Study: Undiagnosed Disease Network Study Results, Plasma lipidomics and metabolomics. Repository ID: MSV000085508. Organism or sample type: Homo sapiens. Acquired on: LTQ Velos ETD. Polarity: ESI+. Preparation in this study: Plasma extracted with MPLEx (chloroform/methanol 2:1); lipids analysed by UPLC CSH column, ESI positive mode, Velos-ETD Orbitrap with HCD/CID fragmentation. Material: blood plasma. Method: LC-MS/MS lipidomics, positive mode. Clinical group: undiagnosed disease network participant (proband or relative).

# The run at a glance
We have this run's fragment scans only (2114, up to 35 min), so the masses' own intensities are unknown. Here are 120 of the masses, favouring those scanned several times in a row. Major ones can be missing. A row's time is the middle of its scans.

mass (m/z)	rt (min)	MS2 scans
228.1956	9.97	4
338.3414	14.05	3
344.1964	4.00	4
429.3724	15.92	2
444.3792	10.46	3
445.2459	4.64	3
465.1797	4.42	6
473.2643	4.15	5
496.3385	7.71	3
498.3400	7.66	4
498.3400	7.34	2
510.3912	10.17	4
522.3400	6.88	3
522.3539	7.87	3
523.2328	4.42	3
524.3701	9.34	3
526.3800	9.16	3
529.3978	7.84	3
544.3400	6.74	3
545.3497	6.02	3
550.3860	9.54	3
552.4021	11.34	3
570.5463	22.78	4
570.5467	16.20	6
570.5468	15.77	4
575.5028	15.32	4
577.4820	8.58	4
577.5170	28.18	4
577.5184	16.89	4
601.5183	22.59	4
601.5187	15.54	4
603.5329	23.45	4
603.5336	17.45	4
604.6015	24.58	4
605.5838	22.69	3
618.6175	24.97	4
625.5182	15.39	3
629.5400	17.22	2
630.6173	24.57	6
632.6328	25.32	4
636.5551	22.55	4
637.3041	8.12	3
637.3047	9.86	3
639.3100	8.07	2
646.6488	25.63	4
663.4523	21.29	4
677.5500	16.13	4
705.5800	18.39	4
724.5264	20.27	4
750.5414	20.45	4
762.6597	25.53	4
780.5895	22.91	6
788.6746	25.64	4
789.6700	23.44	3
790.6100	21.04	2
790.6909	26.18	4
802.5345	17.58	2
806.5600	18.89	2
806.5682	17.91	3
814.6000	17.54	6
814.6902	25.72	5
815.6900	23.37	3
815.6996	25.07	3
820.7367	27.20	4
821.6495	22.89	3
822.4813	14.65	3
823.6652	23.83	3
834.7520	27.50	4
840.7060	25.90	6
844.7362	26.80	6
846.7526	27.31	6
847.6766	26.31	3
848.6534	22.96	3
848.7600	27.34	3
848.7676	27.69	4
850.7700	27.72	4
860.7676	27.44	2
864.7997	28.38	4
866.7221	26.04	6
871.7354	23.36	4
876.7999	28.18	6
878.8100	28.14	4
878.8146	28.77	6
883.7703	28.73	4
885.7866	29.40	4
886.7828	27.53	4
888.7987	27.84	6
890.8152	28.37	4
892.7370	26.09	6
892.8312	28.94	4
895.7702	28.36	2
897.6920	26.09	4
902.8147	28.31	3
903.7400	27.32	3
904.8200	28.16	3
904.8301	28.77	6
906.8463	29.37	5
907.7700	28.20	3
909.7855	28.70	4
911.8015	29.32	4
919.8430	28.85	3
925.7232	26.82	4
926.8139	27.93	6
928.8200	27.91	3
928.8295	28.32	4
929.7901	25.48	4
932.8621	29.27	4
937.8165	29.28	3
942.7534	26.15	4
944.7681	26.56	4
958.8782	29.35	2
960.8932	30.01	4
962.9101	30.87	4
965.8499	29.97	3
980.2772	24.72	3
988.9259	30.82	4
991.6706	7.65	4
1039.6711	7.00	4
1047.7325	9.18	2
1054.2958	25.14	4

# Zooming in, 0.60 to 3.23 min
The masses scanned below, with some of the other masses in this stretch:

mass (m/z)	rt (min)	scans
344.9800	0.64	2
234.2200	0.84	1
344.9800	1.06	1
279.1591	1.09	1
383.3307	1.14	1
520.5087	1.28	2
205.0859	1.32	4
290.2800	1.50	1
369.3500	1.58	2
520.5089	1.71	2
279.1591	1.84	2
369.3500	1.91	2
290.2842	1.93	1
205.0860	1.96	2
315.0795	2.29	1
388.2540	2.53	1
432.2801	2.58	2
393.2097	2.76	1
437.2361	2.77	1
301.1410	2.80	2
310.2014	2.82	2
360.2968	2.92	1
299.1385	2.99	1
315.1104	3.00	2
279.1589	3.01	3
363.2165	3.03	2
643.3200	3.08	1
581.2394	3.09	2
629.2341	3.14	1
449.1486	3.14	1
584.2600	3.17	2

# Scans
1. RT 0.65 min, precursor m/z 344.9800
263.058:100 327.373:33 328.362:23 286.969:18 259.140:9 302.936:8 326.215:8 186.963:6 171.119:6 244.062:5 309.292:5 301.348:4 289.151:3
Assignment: Likely inorganic or metal-containing ion. This scan alone may not settle the call.

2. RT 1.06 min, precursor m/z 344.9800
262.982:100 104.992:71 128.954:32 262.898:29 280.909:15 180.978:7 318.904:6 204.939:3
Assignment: Likely inorganic or metal-containing ion.

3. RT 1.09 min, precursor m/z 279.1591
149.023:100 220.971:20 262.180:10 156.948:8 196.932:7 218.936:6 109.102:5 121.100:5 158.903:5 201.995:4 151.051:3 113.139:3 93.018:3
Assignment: C16H23O4+; most likely C16H22O4 as [M+H]+. No structure assigned. Likely class: Benzene and substituted derivatives.
Annotated peaks: 109.102: C8H13+; 149.023: C8H5O3+

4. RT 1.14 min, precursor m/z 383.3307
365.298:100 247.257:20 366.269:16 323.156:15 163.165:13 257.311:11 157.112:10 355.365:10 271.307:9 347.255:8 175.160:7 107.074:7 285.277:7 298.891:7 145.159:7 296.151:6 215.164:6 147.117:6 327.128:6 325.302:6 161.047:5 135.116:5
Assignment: Low-mass fragments fit 147.117 C11H15+, 145.159 C9H21O+, 135.116 C10H15+. No confident formula. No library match.

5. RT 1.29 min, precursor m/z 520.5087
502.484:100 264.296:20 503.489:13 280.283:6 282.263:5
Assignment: The ion is C34H66NO2+. This scan alone may not settle the call. Some main peaks are unassigned, so the spectrum may be mixed.

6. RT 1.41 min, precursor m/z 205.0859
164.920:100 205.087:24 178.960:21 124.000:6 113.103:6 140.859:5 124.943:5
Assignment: Likely inorganic or metal-containing ion. This scan alone may not settle the call.

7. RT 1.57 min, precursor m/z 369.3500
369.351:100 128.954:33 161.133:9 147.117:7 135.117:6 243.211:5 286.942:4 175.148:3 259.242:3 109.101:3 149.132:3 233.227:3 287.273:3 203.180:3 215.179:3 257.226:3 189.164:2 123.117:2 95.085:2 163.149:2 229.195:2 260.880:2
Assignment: Tentatively Cholesterol, CC(C)CCCC(C)C1CCC2C3CC=C4CC(O)CCC4(C)C3CCC12C (C27H46O, [M+H-H2O]+).

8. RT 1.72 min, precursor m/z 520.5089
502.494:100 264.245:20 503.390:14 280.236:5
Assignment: The ion is C34H66NO2+. This scan alone may not settle the call.

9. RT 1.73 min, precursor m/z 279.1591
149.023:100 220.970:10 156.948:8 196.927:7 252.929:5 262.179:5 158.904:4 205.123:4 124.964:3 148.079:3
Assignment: C16H23O4+; most likely C16H22O4 as [M+H]+. No structure assigned. Likely class: Benzene and substituted derivatives.
Annotated peaks: 149.023: C8H5O3+

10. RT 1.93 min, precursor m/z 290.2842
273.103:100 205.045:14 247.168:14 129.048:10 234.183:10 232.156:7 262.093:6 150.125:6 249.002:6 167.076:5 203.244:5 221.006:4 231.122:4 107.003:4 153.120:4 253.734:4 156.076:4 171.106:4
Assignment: Ion formula probably C20H36N+. Some main peaks are unassigned, so the spectrum may be mixed.

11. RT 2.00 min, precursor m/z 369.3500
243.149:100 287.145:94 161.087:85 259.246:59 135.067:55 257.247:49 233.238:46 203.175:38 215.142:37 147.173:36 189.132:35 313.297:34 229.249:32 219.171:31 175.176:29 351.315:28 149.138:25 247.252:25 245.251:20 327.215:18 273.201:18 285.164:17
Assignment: Ion formula probably C27H45+. This scan alone may not settle the call. Some main peaks are unassigned, so the spectrum may be mixed.

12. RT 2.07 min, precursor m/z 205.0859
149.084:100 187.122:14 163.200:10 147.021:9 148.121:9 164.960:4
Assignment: Ion formula probably C12H13O3+. This scan alone may not settle the call. Some main peaks are unassigned, so the spectrum may be mixed.

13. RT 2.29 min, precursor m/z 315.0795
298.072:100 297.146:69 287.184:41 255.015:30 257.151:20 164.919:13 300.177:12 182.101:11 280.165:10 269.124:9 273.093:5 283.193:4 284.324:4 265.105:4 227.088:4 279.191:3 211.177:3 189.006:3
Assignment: The ion is C10H16N2NaO8+. Another ion of the same compound would help confirm this. Some main peaks are unassigned, so the spectrum may be mixed.

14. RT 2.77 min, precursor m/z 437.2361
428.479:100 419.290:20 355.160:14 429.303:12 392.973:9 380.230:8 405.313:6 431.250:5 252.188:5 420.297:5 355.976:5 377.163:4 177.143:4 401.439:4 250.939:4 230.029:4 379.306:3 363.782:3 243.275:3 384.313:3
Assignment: Ion formula probably C18H38NaO10+. Another ion of the same compound would help confirm this. Some main peaks are unassigned, so the spectrum may be mixed.

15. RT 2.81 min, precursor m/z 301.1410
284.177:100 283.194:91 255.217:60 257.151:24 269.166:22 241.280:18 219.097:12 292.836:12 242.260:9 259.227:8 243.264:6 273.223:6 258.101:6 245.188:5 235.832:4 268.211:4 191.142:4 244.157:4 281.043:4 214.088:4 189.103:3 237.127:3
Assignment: Ion formula probably C16H22NaO4+. This scan alone may not settle the call. Some main peaks are unassigned, so the spectrum may be mixed.

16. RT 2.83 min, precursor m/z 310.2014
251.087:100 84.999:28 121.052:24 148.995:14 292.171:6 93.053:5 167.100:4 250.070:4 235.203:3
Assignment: Ion formula probably C17H28NO4+. This scan alone may not settle the call. Some main peaks are unassigned, so the spectrum may be mixed.

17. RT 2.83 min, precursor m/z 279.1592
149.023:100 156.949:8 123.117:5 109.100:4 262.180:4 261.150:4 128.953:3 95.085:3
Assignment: C16H23O4+; most likely C16H22O4 as [M+H]+. No structure assigned. Likely class: Benzene and substituted derivatives.
Annotated peaks: 109.100: C8H13+; 123.117: C9H15+; 149.023: C8H5O3+

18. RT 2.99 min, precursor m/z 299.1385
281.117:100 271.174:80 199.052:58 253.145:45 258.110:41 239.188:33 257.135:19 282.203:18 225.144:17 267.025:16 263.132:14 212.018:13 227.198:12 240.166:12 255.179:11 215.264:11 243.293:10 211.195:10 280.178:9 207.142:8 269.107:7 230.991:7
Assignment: Ion formula probably C17H19N2O3+. This scan alone may not settle the call.

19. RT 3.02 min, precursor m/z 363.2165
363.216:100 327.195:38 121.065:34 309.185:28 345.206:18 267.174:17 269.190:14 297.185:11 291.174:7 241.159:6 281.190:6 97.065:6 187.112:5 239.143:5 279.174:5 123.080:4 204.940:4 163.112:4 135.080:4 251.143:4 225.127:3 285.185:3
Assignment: Hydrocortisone, C21H30O5, [M+H]+, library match (level 2). SMILES C12C(O)CC3(C)C(CCC3(O)C(=O)CO)C1CCC1=CC(=O)CCC12C.
Annotated peaks: 97.065: C6H9O+; 121.065: C8H9O+; 123.080: C8H11O+; 135.080: C9H11O+; 163.112: C11H15O+; 187.112: C13H15O+; 241.159: C17H21O+; 251.143: C18H19O+; 267.174: C19H23O+; 269.190: C19H25O+ loss of C2H6O4; 279.174: C20H23O+; 281.190: C20H25O+; 285.185: C19H25O2+ loss of C2H6O3; 291.174: C21H23O+; 297.185: C20H25O2+; 309.185: C21H25O2+ loss of 3 H2O; 327.195: C21H27O3+ loss of 2 H2O; 345.206: C21H29O4+ loss of H2O; 363.216: C21H31O5+ (precursor)

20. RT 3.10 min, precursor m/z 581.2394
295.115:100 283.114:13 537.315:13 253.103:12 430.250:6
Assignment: Ion formula probably C33H33N4O6+. This scan alone may not settle the call.
Annotated peaks: 295.115: C13H17N3O5+•

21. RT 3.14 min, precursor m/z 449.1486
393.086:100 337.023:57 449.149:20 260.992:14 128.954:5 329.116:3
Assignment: Precursor loses C4H8 to 393.086. Tentative formulas, best first: C20H25N4O6S+, score 0.27. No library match.

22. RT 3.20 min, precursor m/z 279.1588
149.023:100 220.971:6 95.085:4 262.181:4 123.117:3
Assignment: C16H23O4+; most likely C16H22O4 as [M+H]+. No structure assigned. Likely class: Benzene and substituted derivatives.
Annotated peaks: 95.085: C7H11+; 149.023: C8H5O3+

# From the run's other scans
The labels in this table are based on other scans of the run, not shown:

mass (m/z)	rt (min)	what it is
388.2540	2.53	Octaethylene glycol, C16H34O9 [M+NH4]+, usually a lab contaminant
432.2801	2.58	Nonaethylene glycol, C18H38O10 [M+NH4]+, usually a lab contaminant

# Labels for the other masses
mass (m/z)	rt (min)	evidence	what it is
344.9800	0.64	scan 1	probably an inorganic or metal-containing ion
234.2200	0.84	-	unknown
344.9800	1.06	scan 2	probably an inorganic or metal-containing ion
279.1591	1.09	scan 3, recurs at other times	probably C16H22O4 [M+H]+ (perhaps background, or a peak's tail)
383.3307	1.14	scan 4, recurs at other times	unknown (perhaps background, or a peak's tail)
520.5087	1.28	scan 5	probably C34H66NO2+ (the spectrum may be mixed)
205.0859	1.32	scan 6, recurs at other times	probably an inorganic or metal-containing ion (perhaps background, or a peak's tail)
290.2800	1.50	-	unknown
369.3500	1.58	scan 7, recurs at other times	tentatively Cholesterol, C27H46O [M+H-H2O]+ (perhaps background, or a peak's tail)
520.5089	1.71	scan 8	probably C34H66NO2+
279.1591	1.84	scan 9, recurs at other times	probably C16H22O4 [M+H]+ (perhaps background, or a peak's tail)
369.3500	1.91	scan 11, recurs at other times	tentatively C27H45+ (the spectrum may be mixed) (perhaps background, or a peak's tail)
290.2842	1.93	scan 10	tentatively C20H36N+ (the spectrum may be mixed)
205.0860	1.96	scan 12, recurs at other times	tentatively C12H13O3+ (the spectrum may be mixed) (perhaps background, or a peak's tail)
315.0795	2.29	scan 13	probably C10H16N2NaO8+ (the spectrum may be mixed)
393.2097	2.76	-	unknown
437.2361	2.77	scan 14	tentatively C18H38NaO10+ (the spectrum may be mixed)
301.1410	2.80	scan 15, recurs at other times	tentatively C16H22NaO4+ (the spectrum may be mixed) (perhaps background, or a peak's tail)
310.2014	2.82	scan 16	tentatively C17H28NO4+ (the spectrum may be mixed)
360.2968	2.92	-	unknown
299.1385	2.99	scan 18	tentatively C17H19N2O3+
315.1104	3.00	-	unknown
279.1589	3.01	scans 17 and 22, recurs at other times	probably C16H22O4 [M+H]+ (perhaps background, or a peak's tail)
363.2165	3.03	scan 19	putatively Hydrocortisone, C21H30O5 [M+H]+
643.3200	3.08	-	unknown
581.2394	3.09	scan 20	tentatively C33H33N4O6+
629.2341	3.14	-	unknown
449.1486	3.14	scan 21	unknown
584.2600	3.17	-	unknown